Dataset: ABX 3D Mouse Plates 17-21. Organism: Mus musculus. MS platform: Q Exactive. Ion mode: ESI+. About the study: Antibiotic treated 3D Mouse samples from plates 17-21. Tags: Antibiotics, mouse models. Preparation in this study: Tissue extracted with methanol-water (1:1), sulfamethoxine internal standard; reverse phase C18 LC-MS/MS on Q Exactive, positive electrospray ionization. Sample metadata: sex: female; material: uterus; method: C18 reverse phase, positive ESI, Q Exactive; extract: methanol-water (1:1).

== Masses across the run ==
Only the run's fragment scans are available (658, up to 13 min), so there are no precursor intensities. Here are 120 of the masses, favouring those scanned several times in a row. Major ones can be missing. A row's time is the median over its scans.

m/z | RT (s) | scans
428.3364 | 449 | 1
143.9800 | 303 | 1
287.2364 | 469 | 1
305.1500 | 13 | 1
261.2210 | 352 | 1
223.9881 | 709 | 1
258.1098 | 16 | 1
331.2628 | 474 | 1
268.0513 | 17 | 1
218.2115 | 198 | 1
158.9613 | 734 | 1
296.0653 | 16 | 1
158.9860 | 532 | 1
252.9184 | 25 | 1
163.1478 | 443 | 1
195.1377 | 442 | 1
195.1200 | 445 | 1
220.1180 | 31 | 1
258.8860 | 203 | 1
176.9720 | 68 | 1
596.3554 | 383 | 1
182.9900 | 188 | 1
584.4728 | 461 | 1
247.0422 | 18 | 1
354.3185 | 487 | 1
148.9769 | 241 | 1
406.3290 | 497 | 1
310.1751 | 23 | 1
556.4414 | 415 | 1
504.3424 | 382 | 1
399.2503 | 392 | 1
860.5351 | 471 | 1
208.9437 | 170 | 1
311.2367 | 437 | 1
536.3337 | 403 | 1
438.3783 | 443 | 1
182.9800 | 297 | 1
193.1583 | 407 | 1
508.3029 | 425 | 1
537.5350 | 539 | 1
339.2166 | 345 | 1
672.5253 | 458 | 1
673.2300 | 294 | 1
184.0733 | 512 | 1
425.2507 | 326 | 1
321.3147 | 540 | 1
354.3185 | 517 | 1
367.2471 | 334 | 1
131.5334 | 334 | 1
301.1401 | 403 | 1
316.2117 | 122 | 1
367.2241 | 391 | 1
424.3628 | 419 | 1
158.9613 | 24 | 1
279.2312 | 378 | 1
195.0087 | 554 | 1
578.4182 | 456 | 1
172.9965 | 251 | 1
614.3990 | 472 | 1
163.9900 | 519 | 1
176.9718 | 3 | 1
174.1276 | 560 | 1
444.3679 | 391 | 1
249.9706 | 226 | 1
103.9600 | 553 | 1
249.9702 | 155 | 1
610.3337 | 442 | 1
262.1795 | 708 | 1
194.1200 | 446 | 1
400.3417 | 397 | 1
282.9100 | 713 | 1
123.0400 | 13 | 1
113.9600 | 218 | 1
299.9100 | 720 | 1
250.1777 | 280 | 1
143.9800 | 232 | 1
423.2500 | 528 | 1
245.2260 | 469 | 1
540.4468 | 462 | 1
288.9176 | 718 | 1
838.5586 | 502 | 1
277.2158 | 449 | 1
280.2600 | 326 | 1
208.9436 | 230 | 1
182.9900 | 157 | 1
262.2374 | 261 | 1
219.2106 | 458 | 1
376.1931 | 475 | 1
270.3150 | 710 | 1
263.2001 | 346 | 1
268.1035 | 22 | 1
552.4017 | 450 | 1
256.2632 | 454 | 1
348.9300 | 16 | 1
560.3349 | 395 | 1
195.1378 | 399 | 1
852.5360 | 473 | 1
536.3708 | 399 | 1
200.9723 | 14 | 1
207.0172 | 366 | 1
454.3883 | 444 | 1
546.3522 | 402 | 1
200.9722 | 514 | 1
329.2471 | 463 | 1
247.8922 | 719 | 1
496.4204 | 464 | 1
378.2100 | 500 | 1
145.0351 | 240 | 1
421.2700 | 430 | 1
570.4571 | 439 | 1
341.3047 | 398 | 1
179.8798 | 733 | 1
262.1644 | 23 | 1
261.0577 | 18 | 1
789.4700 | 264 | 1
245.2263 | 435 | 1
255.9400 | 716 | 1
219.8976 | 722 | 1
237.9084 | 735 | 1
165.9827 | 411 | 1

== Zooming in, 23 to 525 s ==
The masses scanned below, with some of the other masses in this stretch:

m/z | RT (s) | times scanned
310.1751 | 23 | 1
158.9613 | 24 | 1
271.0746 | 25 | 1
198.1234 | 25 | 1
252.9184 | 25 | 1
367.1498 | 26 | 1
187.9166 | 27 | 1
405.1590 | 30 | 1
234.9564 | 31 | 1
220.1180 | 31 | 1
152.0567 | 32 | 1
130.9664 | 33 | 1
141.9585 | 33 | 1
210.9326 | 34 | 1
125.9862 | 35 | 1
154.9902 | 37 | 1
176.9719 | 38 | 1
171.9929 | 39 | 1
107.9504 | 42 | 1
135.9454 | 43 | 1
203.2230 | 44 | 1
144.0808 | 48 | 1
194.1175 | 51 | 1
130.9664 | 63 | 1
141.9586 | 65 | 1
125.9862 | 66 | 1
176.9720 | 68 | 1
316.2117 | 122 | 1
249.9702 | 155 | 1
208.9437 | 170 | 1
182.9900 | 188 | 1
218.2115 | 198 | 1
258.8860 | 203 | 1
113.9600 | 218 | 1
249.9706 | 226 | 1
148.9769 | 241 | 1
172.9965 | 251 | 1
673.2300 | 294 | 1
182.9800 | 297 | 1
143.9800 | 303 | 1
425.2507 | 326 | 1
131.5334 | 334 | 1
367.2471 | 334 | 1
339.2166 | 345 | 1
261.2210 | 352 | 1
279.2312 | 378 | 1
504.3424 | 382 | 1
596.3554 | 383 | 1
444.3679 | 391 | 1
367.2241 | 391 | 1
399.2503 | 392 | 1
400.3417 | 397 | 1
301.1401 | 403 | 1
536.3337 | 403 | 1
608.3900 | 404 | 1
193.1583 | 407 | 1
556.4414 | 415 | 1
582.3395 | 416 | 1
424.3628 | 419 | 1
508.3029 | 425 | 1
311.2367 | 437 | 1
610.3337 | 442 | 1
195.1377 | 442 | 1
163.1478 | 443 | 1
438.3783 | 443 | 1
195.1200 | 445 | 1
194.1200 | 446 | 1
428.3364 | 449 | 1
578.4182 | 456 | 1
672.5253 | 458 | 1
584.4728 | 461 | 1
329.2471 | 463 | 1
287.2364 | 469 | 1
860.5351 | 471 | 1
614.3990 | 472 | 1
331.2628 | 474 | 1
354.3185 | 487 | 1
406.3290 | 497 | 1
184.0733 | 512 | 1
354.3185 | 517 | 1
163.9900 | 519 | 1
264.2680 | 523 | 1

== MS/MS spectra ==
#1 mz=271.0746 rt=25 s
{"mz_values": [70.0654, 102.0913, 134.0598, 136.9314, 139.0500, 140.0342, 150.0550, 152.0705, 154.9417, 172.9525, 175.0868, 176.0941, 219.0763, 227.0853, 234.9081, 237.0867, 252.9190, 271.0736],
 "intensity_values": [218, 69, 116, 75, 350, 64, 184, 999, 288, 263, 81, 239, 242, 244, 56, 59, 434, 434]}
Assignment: Best ion formula, uncertain: C11H15N2O4S+. Estimated probability 0.75.
Possible structures for C11H14N2O4S [M+H]+ (probability):
Cc1ncc(CO)c(C2NC(C(=O)O)CS2)c1O 38%
something else 62%
Fragment ions:
70.0654 = C4H8N+
102.0913 = C5H12NO+
134.0598 = C8H8NO+
139.0500 = C6H7N2O2+
140.0342 = C6H6NO3+
150.0550 = C8H8NO2+
152.0705 = C8H10NO2+
175.0868 = C10H11N2O+ (CH4O3S lost)
176.0941 = C10H12N2O+•
219.0763 = C11H11N2O3+
227.0853 = C10H15N2O2S+ (CO2 lost)
237.0867 = C11H13N2O4+ (H2S lost)
271.0736 = C11H15N2O4S+ precursor

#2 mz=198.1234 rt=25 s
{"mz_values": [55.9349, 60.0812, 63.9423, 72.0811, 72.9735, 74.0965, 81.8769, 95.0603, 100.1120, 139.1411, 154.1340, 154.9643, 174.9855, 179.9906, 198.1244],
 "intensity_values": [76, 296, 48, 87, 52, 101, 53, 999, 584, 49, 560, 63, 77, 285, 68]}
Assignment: Tentatively Hercynine, C[N+](C)(C)C(Cc1cnc[nH]1)C(=O)[O-] (C9H15N3O2, [M+H]+). Estimated probability 0.66. Likely class: Carboxylic acids and derivatives.
Possible structures for C9H15N3O2 [M+H]+ (probability):
Hercynine, C[N+](C)(C)C(Cc1cnc[nH]1)C(=O)[O-] 66%
something else 34%
Fragment ions:
60.0812 = C3H10N+
72.0811 = C4H10N+
74.0965 = C4H12N+
95.0603 = C5H7N2+
100.1120 = C6H14N+ (C3H2N2O2 lost)
154.1340 = C8H16N3+ (CO2 lost)
198.1244 = C9H16N3O2+ precursor

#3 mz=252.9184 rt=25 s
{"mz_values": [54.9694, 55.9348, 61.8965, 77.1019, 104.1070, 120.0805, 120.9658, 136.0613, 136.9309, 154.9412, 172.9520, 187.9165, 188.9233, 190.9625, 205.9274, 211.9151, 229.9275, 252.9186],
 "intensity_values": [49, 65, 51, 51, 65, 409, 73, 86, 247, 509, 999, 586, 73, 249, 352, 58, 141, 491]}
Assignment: Reads as inorganic or metal-containing ion. Estimated probability 0.80.

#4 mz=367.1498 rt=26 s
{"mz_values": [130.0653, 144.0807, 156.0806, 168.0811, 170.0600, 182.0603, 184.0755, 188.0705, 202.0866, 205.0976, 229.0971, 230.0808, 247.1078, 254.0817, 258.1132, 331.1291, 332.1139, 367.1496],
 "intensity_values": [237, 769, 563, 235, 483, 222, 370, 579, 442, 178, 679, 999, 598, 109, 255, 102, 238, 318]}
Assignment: Formula only (level 4): C17H22N2O7, [M+H]+.
Fragment ions:
130.0653 = C9H8N+
144.0807 = C10H10N+
156.0806 = C11H10N+
168.0811 = C12H10N+
170.0600 = C11H8NO+
182.0603 = C12H8NO+
184.0755 = C12H10NO+
188.0705 = C11H10NO2+
202.0866 = C12H12NO2+
205.0976 = C11H13N2O2+
229.0971 = C13H13N2O2+
230.0808 = C13H12NO3+
247.1078 = C13H15N2O3+
254.0817 = C15H12NO3+
258.1132 = C15H16NO3+
331.1291 = C17H19N2O5+ (2 H2O lost)
367.1496 = C17H23N2O7+ precursor

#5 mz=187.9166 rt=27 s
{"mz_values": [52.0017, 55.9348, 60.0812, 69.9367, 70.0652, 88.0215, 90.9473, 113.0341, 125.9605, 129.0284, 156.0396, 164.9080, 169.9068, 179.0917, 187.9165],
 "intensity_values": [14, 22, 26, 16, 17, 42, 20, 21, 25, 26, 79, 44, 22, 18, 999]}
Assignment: Reads as inorganic or metal-containing ion. This scan alone may not settle the call. Estimated probability 0.78.

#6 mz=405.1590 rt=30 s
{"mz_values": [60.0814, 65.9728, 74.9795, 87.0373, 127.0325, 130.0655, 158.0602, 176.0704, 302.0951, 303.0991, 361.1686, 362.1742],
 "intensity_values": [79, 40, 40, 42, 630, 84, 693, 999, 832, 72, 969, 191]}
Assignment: Mass differences fit CO2 to 361.1686. Formula candidates: C19H25N4O4S+, score 0.56. Top candidate: [M+H]+ of C19H24N4O4S. Assuming C19H25N4O4S+: peaks explained: 361.1686 C18H25N4O2S+, 302.0951 C15H16N3O2S+, 176.0704 C10H10NO2+, 158.0602 C10H8NO+, 130.0655 C9H8N+, 127.0325 C5H7N2S+, 60.0814 C3H10N+.

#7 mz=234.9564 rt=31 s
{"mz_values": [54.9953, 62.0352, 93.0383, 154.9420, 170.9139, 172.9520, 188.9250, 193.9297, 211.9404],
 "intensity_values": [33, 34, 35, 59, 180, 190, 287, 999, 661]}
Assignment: Reads as inorganic or metal-containing ion. Estimated probability 0.80.

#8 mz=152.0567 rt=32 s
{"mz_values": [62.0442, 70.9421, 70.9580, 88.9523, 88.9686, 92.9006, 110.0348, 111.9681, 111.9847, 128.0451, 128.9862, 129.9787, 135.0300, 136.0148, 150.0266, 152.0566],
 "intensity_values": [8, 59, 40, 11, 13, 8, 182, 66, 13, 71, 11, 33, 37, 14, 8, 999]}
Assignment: Composition C5H6N5O+; not identified further.

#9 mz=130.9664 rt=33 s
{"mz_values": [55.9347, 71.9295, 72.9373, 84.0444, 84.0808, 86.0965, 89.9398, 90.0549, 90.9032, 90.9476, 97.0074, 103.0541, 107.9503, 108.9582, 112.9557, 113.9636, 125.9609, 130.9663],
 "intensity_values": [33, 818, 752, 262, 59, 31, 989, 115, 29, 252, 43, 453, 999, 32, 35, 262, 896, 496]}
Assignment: Reads as inorganic or metal-containing ion. Estimated probability 0.80.

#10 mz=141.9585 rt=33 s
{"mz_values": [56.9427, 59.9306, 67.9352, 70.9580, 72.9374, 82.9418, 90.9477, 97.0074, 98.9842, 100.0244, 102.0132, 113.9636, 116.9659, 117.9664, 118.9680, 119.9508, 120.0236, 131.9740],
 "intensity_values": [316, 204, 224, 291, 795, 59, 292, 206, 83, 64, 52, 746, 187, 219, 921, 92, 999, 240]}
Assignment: Reads as inorganic or metal-containing ion. Estimated probability 0.80.

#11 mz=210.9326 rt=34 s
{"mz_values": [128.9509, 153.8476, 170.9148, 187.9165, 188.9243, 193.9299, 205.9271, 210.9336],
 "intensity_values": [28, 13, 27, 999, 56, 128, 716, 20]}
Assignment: Reads as inorganic or metal-containing ion. Estimated probability 0.80.

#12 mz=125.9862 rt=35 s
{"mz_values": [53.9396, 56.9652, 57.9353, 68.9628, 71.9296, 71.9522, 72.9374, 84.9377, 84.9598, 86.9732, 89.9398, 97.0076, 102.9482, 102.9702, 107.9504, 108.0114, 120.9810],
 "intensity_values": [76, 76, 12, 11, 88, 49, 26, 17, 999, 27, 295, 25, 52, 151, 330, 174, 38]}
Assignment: Reads as inorganic or metal-containing ion. Estimated probability 0.80.

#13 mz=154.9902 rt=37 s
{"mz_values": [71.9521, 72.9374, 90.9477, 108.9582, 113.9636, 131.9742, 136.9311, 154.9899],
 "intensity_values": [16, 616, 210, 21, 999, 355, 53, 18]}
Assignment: Reads as inorganic or metal-containing ion. Estimated probability 0.80.

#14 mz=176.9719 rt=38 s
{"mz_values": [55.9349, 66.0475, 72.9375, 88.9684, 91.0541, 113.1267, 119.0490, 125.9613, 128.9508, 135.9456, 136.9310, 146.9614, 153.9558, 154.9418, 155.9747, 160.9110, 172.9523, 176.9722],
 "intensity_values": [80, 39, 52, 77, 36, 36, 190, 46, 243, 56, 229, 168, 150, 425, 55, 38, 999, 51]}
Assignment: Probably not a sample metabolite as such: iron adduct ion, FeC3H7NO4+. Estimated probability 0.94.

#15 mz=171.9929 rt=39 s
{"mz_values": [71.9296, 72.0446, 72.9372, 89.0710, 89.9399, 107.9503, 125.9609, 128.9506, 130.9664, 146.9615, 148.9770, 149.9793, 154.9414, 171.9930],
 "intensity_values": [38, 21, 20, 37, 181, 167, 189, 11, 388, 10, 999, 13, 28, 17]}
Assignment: Reads as inorganic or metal-containing ion. Estimated probability 0.80.

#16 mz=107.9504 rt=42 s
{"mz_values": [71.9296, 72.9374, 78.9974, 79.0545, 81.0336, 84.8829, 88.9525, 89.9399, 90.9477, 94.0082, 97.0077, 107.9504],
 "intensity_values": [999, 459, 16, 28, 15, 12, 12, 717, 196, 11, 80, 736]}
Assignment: Reads as inorganic or metal-containing ion. Estimated probability 0.80.

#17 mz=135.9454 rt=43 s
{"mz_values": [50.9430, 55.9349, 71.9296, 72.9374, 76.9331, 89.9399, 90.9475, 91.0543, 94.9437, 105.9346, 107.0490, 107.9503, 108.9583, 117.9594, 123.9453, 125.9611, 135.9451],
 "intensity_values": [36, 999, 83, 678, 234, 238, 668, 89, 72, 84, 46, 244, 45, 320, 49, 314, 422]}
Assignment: Reads as inorganic or metal-containing ion. Estimated probability 0.80.

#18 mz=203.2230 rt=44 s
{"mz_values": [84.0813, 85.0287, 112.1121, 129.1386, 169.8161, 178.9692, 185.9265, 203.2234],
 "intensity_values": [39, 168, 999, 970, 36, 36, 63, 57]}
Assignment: Spermine, NCCCNCCCCNCCCN; C10H26N4, [M+H]+. No standard was run. Some main peaks are unassigned, so the spectrum may be mixed.

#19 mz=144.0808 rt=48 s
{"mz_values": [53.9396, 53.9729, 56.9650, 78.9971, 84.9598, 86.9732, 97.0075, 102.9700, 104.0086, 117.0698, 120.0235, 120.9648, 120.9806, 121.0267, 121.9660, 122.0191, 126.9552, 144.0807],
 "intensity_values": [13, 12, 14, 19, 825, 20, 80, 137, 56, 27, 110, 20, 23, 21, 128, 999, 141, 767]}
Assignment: Reads as inorganic or metal-containing ion. This scan alone may not settle the call. Estimated probability 0.77.

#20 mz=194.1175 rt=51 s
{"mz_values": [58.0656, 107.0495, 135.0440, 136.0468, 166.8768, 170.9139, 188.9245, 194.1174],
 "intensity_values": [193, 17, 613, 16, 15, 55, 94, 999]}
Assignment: C11H16NO2+; most likely C11H16NO2 as [M]+. No structure assigned. Estimated probability 0.84.
Possible structures for C11H16NO2 [M]+ (probability):
(4-carboxyphenyl)methyl-trimethylazanium, C[N+](C)(C)Cc1ccc(C(=O)O)cc1 52%
(3-carboxyphenyl)methyl-trimethylazanium, C[N+](C)(C)Cc1cccc(C(=O)O)c1 3%
something else 45%
Fragment ions:
58.0656 = C3H8N+
135.0440 = C8H7O2+ (C3H9N lost)
194.1174 = C11H16NO2+ precursor

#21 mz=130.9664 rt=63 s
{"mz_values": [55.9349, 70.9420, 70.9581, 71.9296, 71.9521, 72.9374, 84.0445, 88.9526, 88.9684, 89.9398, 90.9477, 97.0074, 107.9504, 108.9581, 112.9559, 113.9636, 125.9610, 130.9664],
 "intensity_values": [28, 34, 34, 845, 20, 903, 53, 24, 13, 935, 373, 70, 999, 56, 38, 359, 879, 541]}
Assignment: Reads as inorganic or metal-containing ion. Estimated probability 0.80.

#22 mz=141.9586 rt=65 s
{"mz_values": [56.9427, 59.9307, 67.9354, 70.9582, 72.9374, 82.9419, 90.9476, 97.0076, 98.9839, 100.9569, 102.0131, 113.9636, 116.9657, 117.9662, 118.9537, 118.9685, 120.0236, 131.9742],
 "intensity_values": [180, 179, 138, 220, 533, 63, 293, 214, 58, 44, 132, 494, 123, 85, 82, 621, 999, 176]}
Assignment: Reads as inorganic or metal-containing ion. Estimated probability 0.80.

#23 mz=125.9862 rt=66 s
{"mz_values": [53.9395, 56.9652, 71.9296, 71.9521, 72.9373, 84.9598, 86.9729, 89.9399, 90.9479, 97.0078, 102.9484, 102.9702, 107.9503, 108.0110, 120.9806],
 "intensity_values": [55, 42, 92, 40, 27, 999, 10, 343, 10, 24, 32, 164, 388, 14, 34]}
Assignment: Reads as inorganic or metal-containing ion. Estimated probability 0.80.

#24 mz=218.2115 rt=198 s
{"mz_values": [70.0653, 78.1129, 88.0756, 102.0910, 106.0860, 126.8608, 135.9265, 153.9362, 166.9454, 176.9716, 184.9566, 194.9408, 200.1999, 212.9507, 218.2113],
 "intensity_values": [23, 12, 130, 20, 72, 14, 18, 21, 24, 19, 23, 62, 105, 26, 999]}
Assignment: Composition C12H28NO2+; not identified further. Estimated probability 1.00.
Fragment ions:
200.1999 = C12H26NO+ (H2O lost)
218.2113 = C12H28NO2+ precursor

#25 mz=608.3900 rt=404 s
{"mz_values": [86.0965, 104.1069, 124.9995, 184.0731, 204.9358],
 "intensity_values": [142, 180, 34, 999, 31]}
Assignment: C30H59NO9P+; most likely C30H58NO9P as [M+H]+. No structure assigned. Estimated probability 0.93. Likely class: Glycerophospholipids.
Fragment ions:
86.0965 = C5H12N+
104.1069 = C5H14NO+
184.0731 = C5H15NO4P+

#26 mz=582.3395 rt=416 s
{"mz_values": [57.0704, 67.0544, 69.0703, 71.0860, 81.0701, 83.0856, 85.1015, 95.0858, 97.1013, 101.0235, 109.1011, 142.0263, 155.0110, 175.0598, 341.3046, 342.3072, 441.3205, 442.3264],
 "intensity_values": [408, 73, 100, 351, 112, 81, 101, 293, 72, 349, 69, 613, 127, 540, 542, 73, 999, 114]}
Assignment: Composition C27H53NO10P+; not identified further. Estimated probability 0.99.
Fragment ions:
57.0704 = C4H9+
67.0544 = C5H7+
69.0703 = C5H9+
71.0860 = C5H11+
81.0701 = C6H9+
83.0856 = C6H11+
85.1015 = C6H13+
95.0858 = C7H11+
97.1013 = C7H13+
101.0235 = C4H5O3+
109.1011 = C8H13+
142.0263 = C2H9NO4P+
155.0110 = C3H8O5P+
175.0598 = C7H11O5+
341.3046 = C21H41O3+
441.3205 = C25H45O6+

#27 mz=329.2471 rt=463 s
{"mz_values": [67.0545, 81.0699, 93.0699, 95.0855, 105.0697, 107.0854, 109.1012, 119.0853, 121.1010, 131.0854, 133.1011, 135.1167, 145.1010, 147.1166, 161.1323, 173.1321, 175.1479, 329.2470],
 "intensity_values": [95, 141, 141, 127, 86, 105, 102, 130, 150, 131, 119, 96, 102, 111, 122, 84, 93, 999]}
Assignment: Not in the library, but it fragments like 2-Androstenone (CC12CCC3C(CCC4CC=CCC43C)C1CCC2=O) offset by +56.0262 = +C3H4O. So [M+H]+ of C22H32O2. The scaffold is a hypothesis.
Fragment ions:
67.0545 = C5H7+
81.0699 = C6H9+
93.0699 = C7H9+
95.0855 = C7H11+
105.0697 = C8H9+
107.0854 = C8H11+
109.1012 = C8H13+
119.0853 = C9H11+
121.1010 = C9H13+
131.0854 = C10H11+
133.1011 = C10H13+
135.1167 = C10H15+
145.1010 = C11H13+
147.1166 = C11H15+
161.1323 = C12H17+
173.1321 = C13H17+
175.1479 = C13H19+
329.2470 = C22H33O2+ precursor

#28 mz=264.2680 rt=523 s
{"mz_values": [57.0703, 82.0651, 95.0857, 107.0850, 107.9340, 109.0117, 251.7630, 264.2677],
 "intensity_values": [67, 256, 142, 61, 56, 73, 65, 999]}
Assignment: Composition C18H34N+; not identified further. Estimated probability 0.95.
Fragment ions:
57.0703 = C4H9+
82.0651 = C5H8N+
95.0857 = C7H11+
107.0850 = C8H11+
264.2677 = C18H34N+ precursor

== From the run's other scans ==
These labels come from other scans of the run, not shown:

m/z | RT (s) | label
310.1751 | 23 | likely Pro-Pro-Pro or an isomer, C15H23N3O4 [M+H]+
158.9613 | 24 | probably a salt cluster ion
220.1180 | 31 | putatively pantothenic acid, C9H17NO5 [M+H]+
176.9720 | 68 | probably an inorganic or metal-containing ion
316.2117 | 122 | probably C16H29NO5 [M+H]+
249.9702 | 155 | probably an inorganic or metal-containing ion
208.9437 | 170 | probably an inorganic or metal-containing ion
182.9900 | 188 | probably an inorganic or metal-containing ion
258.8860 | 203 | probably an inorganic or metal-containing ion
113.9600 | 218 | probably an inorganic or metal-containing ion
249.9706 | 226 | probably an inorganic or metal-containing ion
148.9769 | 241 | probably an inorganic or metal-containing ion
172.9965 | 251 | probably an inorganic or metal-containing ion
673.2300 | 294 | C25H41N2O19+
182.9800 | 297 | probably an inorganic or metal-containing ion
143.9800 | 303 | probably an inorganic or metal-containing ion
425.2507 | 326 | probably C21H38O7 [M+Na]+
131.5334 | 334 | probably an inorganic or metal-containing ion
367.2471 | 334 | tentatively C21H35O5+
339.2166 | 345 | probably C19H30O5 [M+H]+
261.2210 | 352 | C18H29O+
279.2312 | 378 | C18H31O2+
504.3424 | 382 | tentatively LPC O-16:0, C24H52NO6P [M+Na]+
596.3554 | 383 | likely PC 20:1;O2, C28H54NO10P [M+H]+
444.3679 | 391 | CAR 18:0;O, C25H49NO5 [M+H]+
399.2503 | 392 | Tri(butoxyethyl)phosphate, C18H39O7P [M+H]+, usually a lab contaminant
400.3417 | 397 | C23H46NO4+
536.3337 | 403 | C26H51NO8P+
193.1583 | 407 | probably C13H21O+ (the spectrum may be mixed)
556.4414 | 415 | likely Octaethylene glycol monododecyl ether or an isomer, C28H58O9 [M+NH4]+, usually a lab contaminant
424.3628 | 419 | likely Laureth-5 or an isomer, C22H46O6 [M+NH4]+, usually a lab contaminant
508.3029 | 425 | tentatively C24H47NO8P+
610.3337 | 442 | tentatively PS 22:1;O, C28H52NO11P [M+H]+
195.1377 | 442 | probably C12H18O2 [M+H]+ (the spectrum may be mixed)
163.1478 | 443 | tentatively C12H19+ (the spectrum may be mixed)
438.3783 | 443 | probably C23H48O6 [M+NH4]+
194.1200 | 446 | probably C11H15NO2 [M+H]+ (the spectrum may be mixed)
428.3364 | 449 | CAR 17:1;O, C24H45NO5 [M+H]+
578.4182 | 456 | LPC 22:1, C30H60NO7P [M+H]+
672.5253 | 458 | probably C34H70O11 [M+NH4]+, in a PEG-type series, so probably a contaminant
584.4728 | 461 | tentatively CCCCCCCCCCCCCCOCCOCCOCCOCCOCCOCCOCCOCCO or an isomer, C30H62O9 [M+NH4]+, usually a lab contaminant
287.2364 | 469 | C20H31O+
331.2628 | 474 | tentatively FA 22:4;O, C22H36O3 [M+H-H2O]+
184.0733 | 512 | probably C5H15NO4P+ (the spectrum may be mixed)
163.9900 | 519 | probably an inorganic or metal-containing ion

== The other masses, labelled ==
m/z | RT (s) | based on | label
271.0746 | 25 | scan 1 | tentatively C11H15N2O4S+
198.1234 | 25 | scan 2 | tentatively Hercynine, C9H15N3O2 [M+H]+
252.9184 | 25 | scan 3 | probably an inorganic or metal-containing ion
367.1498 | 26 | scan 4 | probably C17H22N2O7 [M+H]+
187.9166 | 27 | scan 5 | probably an inorganic or metal-containing ion
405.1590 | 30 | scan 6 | unlabelled
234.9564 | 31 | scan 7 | probably an inorganic or metal-containing ion
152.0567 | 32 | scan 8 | probably C5H6N5O+
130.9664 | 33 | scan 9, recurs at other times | probably an inorganic or metal-containing ion (perhaps background, or a peak's tail)
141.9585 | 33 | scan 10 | probably an inorganic or metal-containing ion
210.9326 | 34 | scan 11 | probably an inorganic or metal-containing ion
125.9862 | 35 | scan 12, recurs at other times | probably an inorganic or metal-containing ion (perhaps background, or a peak's tail)
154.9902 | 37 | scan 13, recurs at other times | probably an inorganic or metal-containing ion (perhaps background, or a peak's tail)
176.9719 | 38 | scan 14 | probably an iron adduct ion
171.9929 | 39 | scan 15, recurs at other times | probably an inorganic or metal-containing ion (perhaps background, or a peak's tail)
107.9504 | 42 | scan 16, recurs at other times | probably an inorganic or metal-containing ion (perhaps background, or a peak's tail)
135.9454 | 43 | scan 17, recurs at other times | probably an inorganic or metal-containing ion (perhaps background, or a peak's tail)
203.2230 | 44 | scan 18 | likely Spermine, C10H26N4 [M+H]+ (the spectrum may be mixed)
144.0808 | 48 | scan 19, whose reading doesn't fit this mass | unlabelled
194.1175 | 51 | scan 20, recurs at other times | probably C11H16NO2 [M]+ (perhaps background, or a peak's tail)
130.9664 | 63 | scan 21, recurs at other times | probably an inorganic or metal-containing ion (perhaps background, or a peak's tail)
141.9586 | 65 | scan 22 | probably an inorganic or metal-containing ion
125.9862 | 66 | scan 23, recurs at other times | probably an inorganic or metal-containing ion (perhaps background, or a peak's tail)
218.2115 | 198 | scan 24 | C12H28NO2+
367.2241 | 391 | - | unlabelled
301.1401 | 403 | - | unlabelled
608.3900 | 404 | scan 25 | probably C30H58NO9P [M+H]+
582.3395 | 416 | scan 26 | C27H53NO10P+
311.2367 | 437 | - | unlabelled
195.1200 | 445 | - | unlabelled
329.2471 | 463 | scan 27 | probably C22H32O2 [M+H]+
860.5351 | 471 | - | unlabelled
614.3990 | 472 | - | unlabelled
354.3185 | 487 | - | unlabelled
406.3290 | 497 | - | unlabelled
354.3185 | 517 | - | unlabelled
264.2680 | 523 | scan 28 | C18H34N+